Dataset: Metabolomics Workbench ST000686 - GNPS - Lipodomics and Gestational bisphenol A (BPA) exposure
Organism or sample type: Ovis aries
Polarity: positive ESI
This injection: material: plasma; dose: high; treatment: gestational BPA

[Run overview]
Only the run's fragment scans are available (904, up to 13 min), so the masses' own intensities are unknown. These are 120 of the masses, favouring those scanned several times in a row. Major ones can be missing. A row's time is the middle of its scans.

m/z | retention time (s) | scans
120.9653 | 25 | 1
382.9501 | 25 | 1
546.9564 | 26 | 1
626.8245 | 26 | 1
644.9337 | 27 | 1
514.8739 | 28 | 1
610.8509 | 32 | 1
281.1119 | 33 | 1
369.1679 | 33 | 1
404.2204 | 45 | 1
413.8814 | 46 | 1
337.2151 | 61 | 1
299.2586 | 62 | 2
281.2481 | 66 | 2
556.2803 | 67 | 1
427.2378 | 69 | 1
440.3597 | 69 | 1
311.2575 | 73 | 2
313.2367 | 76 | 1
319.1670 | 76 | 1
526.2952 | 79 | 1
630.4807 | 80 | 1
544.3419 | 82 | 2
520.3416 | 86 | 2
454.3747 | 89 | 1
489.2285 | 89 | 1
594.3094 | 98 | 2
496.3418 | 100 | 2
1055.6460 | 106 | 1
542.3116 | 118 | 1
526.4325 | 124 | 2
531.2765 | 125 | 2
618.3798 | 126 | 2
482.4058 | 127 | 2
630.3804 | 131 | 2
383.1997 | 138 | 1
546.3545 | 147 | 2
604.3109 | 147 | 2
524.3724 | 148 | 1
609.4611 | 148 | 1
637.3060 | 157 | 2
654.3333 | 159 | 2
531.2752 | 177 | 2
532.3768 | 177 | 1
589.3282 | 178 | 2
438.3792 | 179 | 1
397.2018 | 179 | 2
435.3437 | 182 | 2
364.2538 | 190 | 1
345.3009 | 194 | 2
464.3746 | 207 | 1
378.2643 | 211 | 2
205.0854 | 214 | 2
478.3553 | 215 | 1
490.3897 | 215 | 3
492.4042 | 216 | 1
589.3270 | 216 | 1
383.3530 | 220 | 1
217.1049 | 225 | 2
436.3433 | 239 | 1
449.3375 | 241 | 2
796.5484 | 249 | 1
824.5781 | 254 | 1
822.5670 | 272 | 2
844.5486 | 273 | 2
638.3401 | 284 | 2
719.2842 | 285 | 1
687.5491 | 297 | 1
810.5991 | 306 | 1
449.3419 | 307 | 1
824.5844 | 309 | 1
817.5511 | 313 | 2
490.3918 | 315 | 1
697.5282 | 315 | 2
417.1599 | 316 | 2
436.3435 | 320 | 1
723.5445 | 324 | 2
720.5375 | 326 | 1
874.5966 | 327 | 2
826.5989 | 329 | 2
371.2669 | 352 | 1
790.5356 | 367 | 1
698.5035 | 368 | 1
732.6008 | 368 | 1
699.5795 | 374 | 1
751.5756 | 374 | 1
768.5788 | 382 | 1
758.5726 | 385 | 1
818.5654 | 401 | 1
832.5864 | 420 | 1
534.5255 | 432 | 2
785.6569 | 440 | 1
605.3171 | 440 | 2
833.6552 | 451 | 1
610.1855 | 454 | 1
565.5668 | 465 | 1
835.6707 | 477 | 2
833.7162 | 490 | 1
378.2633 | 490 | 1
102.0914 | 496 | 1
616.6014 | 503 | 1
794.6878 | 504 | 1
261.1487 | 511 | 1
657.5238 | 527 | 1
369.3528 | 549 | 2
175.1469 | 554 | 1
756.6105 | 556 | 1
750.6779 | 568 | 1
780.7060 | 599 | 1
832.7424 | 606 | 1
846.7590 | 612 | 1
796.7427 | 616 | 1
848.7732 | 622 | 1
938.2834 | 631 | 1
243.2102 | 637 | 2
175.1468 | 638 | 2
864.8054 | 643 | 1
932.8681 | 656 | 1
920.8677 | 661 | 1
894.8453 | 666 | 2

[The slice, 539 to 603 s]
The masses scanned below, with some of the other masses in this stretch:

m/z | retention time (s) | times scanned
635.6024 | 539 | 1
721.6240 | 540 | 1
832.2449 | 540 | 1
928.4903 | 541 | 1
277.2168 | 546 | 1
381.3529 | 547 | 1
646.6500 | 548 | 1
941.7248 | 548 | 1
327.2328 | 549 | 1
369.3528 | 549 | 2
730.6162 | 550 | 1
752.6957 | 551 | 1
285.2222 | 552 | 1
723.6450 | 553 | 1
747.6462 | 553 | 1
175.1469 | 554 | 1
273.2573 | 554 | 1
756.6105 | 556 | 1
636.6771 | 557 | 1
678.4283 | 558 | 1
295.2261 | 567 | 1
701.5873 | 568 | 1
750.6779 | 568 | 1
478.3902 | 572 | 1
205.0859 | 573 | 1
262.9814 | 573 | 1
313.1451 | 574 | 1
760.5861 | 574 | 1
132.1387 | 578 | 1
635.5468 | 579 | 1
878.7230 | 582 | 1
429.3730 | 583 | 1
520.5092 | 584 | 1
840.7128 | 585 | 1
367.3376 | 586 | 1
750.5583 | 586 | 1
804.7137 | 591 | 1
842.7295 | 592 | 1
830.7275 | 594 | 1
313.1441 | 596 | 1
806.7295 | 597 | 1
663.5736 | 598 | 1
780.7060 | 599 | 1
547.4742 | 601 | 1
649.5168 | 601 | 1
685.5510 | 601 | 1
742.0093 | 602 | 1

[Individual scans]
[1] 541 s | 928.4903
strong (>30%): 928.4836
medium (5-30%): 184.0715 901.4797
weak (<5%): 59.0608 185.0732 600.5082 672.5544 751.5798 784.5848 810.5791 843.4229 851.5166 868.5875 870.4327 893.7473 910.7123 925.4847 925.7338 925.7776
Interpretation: Mass differences fit HCN to 901.4797. Small ions: 59.0608 C2H7N2+. No formula scored well. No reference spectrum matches.

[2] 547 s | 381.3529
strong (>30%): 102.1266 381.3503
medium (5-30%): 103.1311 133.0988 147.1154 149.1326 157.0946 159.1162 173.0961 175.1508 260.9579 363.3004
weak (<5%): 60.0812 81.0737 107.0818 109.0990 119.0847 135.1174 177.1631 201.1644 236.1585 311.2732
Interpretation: Tentative composition C28H45+. This scan alone may not settle the call.

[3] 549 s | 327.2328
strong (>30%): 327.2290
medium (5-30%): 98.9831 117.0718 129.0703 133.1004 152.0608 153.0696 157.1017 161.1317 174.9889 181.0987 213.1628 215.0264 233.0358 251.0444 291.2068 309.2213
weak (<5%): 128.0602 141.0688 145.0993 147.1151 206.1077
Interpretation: Tentative composition C22H31O2+.

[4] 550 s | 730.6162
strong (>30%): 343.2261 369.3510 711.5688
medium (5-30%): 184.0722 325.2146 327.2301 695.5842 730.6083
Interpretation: Tentative composition C49H80NO3+. Estimated probability 0.53.
Annotated peaks: m/z 325.2146 C22H29O2+ | m/z 327.2301 C22H31O2+ | m/z 343.2261 C22H31O3+ | m/z 369.3510 C27H45+ | m/z 730.6083 C49H80NO3+ (precursor)

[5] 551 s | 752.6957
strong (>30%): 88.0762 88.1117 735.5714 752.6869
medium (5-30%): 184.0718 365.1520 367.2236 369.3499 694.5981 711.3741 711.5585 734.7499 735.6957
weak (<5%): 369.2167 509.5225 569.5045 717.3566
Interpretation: Small ions: 88.1117 C5H14N+, 88.0762 C4H10NO+. No formula scored well. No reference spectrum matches.

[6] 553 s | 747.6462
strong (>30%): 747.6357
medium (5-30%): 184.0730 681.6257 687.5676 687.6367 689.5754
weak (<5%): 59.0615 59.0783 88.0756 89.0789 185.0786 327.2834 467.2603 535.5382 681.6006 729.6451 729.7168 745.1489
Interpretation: Small ions: 88.0756 C4H10NO+, 59.0615 C2H7N2+. No formula scored well. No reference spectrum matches.

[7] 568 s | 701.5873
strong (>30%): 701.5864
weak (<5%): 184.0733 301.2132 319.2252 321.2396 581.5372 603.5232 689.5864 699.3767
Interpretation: Candidate ion formulas, none certain: C41H82O6P+ 0.64. The first would be C41H81O6P as [M+H]+. Under C41H82O6P+: fragments: 321.2396 C20H33O3+, 319.2252 C20H31O3+, 301.2132 C20H29O2+. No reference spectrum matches.

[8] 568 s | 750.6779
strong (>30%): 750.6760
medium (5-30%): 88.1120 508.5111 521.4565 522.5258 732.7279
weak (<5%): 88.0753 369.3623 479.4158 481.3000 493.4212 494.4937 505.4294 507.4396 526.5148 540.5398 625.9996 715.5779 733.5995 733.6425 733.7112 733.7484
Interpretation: Tentative composition C50H88NO3+. Estimated probability 0.59.
Annotated peaks: m/z 494.4937 C32H64NO2+ | m/z 508.5111 C33H66NO2+ | m/z 522.5258 C34H68NO2+ | m/z 526.5148 C33H68NO3+ | m/z 733.6425 C50H85O3+ | m/z 750.6760 C50H88NO3+ (precursor)

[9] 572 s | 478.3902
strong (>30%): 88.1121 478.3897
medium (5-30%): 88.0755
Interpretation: Tentative composition C29H52NO4+. Estimated probability 0.63. Class: Steroids and steroid derivatives.
Annotated peaks: m/z 88.0755 C4H10NO+ | m/z 88.1121 C5H14N+ | m/z 478.3897 C29H52NO4+ (precursor)

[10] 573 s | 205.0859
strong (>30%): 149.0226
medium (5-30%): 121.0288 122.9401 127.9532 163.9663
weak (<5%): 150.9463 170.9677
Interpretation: Likely Monobutyl phthalate, CCCCOC(=O)c1ccccc1C(=O)O or a close isomer (C12H14O4, [M+H-H2O]+). Estimated probability 0.82. Class: Benzene and substituted derivatives.
Annotated peaks: m/z 121.0288 C7H5O2+ | m/z 149.0226 C8H5O3+
Structure candidates for C12H14O4 [M+H-H2O]+, most likely first: Monobutyl phthalate, CCCCOC(=O)c1ccccc1C(=O)O (0.39) | something else (0.61)

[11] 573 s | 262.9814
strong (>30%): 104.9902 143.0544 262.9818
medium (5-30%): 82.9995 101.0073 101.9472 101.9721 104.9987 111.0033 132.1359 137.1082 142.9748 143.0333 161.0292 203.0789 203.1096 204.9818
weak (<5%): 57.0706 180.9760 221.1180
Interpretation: Small ions: 57.0706 C4H9+. No formula scored well. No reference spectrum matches.

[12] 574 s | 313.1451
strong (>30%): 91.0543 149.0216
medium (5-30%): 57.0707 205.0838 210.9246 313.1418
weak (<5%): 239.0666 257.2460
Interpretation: Likely Benzyl butyl phthalate, CCCCOC(=O)c1ccccc1C(=O)OCc1ccccc1 or a close isomer (C19H20O4, [M+H]+). Estimated probability 0.80. Class: Benzene and substituted derivatives.
Annotated peaks: m/z 57.0707 C4H9+ | m/z 91.0543 C7H7+ | m/z 149.0216 C8H5O3+ | m/z 205.0838 C12H13O3+ | m/z 313.1418 C19H21O4+ (precursor)
Structure candidates for C19H20O4 [M+H]+, most likely first: Benzyl butyl phthalate, CCCCOC(=O)c1ccccc1C(=O)OCc1ccccc1 (0.44) | something else (0.56)

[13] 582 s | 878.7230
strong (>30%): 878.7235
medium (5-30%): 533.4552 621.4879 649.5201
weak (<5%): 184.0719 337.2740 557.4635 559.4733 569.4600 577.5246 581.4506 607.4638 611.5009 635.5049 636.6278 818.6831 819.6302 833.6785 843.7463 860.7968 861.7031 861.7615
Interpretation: Tentative composition C56H96NO6+.
Annotated peaks: m/z 337.2740 C21H37O3+ | m/z 533.4552 C34H61O4+ | m/z 559.4733 C36H63O4+ | m/z 569.4600 C37H61O4+ | m/z 581.4506 C38H61O4+ | m/z 611.5009 C40H67O4+ | m/z 621.4879 C41H65O4+ | m/z 635.5049 C42H67O4+ | m/z 636.6278 C41H82NO3+ | m/z 649.5201 C43H69O4+ | m/z 861.7031 C56H93O6+ | m/z 878.7235 C56H96NO6+ (precursor)

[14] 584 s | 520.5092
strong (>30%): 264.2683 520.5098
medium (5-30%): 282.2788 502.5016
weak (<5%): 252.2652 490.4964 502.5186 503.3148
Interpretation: Cer 18:1;O2/16:0, C34H67NO3, [M+H-H2O]+; ceramide by its class-specific fragments. Double-bond positions are not determined.
Annotated peaks: m/z 264.2683 C18H34N+ | m/z 282.2788 C18H36NO+ | m/z 490.4964 C33H64NO+ | m/z 502.5016 C34H64NO+ | m/z 520.5098 C34H66NO2+ (precursor)

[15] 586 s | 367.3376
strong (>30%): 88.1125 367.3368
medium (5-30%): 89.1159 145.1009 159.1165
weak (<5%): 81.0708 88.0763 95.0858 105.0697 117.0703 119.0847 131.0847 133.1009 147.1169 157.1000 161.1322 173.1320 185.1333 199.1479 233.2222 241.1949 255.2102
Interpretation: Small ions: 147.1169 C11H15+, 133.1009 C10H13+, 88.1125 C5H14N+, 88.0763 C4H10NO+, 81.0708 C6H9+. No formula scored well. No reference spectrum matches.

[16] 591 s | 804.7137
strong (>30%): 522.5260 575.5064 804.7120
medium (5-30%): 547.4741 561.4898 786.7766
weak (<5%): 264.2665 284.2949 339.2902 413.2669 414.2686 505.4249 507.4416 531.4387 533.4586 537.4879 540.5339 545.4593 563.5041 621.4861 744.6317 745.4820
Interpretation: Tentative composition C50H94NO6+. Estimated probability 0.87.
Annotated peaks: m/z 264.2665 C18H34N+ | m/z 284.2949 C18H38NO+ | m/z 339.2902 C21H39O3+ | m/z 413.2669 C26H37O4+ | m/z 505.4249 C32H57O4+ | m/z 507.4416 C32H59O4+ | m/z 522.5260 C34H68NO2+ | m/z 531.4387 C34H59O4+ | m/z 533.4586 C34H61O4+ | m/z 537.4879 C34H65O4+ | m/z 540.5339 C34H70NO3+ | m/z 545.4593 C35H61O4+ | m/z 547.4741 C35H63O4+ | m/z 561.4898 C36H65O4+ | m/z 563.5041 C36H67O4+ | m/z 575.5064 C37H67O4+ | m/z 804.7120 C50H94NO6+ (precursor)

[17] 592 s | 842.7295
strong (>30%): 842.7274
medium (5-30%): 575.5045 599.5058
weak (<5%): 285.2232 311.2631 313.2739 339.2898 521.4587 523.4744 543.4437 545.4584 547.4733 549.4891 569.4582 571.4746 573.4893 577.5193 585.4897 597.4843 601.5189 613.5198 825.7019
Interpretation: Composition C53H96NO6+; not identified further. Estimated probability 0.99. Class: Glycerolipids.
Annotated peaks: m/z 285.2232 C20H29O+ | m/z 313.2739 C19H37O3+ | m/z 339.2898 C21H39O3+ | m/z 543.4437 C35H59O4+ | m/z 545.4584 C35H61O4+ | m/z 547.4733 C35H63O4+ | m/z 549.4891 C35H65O4+ | m/z 569.4582 C37H61O4+ | m/z 571.4746 C37H63O4+ | m/z 573.4893 C37H65O4+ | m/z 575.5045 C37H67O4+ | m/z 577.5193 C37H69O4+ | m/z 585.4897 C38H65O4+ | m/z 597.4843 C39H65O4+ | m/z 599.5058 C39H67O4+ | m/z 601.5189 C39H69O4+ | m/z 613.5198 C40H69O4+ | m/z 825.7019 C53H93O6+ | m/z 842.7274 C53H96NO6+ (precursor)

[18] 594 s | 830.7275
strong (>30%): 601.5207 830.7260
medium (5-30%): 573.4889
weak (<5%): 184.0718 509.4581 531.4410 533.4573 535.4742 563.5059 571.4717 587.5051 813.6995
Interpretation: [M+NH4]+ of TG 49:4, C52H92O6 (rule-based lipid annotation). Sum composition; the individual chains are not resolved.
Annotated peaks: m/z 509.4581 C32H61O4+ | m/z 531.4410 C34H59O4+ | m/z 533.4573 C34H61O4+ | m/z 535.4742 C34H63O4+ | m/z 563.5059 C36H67O4+ | m/z 571.4717 C37H63O4+ | m/z 573.4889 C37H65O4+ | m/z 587.5051 C38H67O4+ | m/z 601.5207 C39H69O4+ | m/z 813.6995 C52H93O6+ | m/z 830.7260 C52H96NO6+ (precursor)

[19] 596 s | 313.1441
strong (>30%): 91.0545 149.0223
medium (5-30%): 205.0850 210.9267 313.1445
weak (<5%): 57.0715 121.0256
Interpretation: Likely Benzyl butyl phthalate, CCCCOC(=O)c1ccccc1C(=O)OCc1ccccc1 or a close isomer (C19H20O4, [M+H]+). Estimated probability 0.80. Class: Benzene and substituted derivatives.
Annotated peaks: m/z 91.0545 C7H7+ | m/z 149.0223 C8H5O3+ | m/z 205.0850 C12H13O3+ | m/z 313.1445 C19H21O4+ (precursor)
Structure candidates for C19H20O4 [M+H]+, most likely first: Benzyl butyl phthalate, CCCCOC(=O)c1ccccc1C(=O)OCc1ccccc1 (0.44) | something else (0.56)

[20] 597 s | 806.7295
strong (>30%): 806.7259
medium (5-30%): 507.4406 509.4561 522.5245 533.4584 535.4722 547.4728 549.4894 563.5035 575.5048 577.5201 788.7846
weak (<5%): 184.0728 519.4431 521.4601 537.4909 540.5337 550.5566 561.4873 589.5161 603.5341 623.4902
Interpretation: Composition C50H96NO6+; not identified further. Estimated probability 0.98. Class: Glycerolipids.
Annotated peaks: m/z 507.4406 C32H59O4+ | m/z 509.4561 C32H61O4+ | m/z 519.4431 C33H59O4+ | m/z 521.4601 C33H61O4+ | m/z 522.5245 C34H68NO2+ | m/z 533.4584 C34H61O4+ | m/z 535.4722 C34H63O4+ | m/z 537.4909 C34H65O4+ | m/z 540.5337 C34H70NO3+ | m/z 547.4728 C35H63O4+ | m/z 549.4894 C35H65O4+ | m/z 550.5566 C36H72NO2+ | m/z 561.4873 C36H65O4+ | m/z 563.5035 C36H67O4+ | m/z 575.5048 C37H67O4+ | m/z 577.5201 C37H69O4+ | m/z 589.5161 C38H69O4+ | m/z 603.5341 C39H71O4+ | m/z 806.7259 C50H96NO6+ (precursor)

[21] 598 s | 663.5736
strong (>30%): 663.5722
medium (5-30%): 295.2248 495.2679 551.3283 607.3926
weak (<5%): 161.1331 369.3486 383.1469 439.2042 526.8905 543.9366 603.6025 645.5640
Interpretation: C45H75O3+; most likely C45H74O3 as [M+H]+. No structure assigned.

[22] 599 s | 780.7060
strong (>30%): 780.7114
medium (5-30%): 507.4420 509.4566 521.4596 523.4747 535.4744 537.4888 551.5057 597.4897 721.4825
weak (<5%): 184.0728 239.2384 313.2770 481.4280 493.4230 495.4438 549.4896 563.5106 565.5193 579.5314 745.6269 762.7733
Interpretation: Level 3: TG 45:1 | C48H90O6 | [M+NH4]+.
Annotated peaks: m/z 239.2384 C16H31O+ | m/z 481.4280 C30H57O4+ | m/z 493.4230 C31H57O4+ | m/z 495.4438 C31H59O4+ | m/z 507.4420 C32H59O4+ | m/z 509.4566 C32H61O4+ | m/z 521.4596 C33H61O4+ | m/z 523.4747 C33H63O4+ | m/z 535.4744 C34H63O4+ | m/z 537.4888 C34H65O4+ | m/z 549.4896 C35H65O4+ | m/z 551.5057 C35H67O4+ | m/z 565.5193 C36H69O4+ | m/z 579.5314 C37H71O4+ | m/z 780.7114 C48H94NO6+ (precursor)

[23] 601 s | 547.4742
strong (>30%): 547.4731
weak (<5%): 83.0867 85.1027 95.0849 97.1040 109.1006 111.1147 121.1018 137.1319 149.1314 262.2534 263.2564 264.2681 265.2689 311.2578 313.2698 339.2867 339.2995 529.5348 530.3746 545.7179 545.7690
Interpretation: Tentative composition C35H63O4+. This scan alone may not settle the call.

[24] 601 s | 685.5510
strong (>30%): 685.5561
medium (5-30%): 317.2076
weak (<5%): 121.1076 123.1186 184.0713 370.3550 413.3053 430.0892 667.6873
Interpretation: Appears at about the same time as scan 21, and the two masses fit one molecule, C45H74O3, as [M+H]+ there and [M+Na]+ here. The ion is then C45H74NaO3+.
Annotated peaks: m/z 317.2076 C18H30NaO3+ | m/z 685.5561 C45H74NaO3+ (precursor)

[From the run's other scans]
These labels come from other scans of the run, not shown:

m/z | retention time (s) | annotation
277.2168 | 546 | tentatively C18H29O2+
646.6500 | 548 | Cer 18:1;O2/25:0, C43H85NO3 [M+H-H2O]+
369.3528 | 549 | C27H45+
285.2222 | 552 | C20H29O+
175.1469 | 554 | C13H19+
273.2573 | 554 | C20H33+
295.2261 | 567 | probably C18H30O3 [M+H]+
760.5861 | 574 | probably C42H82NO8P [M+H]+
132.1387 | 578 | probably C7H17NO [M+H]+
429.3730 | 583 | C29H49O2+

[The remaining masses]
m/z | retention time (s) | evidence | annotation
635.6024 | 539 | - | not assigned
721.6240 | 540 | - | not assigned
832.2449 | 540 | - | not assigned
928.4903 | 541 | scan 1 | not assigned
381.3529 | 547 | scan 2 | tentatively C28H45+
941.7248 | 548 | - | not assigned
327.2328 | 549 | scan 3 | tentatively C22H31O2+
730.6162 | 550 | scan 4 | tentatively C49H80NO3+
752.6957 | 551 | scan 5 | not assigned
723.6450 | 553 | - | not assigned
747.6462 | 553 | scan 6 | not assigned
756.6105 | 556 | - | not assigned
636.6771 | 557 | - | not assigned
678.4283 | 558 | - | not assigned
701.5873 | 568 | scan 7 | not assigned
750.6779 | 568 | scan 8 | tentatively C50H88NO3+
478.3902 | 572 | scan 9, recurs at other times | tentatively C29H52NO4+ (perhaps background, or a peak's tail)
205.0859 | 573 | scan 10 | likely Monobutyl phthalate or an isomer, C12H14O4 [M+H-H2O]+, usually a lab contaminant
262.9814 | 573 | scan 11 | not assigned
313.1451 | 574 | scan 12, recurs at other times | likely Benzyl butyl phthalate or an isomer, C19H20O4 [M+H]+, usually a lab contaminant (perhaps background, or a peak's tail)
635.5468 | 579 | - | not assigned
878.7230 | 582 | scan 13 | tentatively C56H96NO6+
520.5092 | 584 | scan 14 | Cer 18:1;O2/16:0, C34H67NO3 [M+H-H2O]+
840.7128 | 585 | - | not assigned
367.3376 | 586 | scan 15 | not assigned
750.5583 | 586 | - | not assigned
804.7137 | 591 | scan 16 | tentatively C50H94NO6+
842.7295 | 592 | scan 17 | C53H96NO6+
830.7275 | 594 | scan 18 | TG 49:4, C52H92O6 [M+NH4]+
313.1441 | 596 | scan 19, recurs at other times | likely Benzyl butyl phthalate or an isomer, C19H20O4 [M+H]+, usually a lab contaminant (perhaps background, or a peak's tail)
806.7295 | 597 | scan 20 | C50H96NO6+
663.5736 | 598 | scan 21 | probably C45H74O3 [M+H]+
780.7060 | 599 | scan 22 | TG 45:1, C48H90O6 [M+NH4]+
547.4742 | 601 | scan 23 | tentatively C35H63O4+
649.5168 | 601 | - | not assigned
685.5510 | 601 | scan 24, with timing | probably [M+Na]+ of the molecule that gives 663.5736 (C45H74O3)
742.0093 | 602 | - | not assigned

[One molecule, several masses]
- At 598 s, 2 masses probably come from one molecule, C45H74O3: 663.5736 [M+H]+ and 685.5510 [M+Na]+.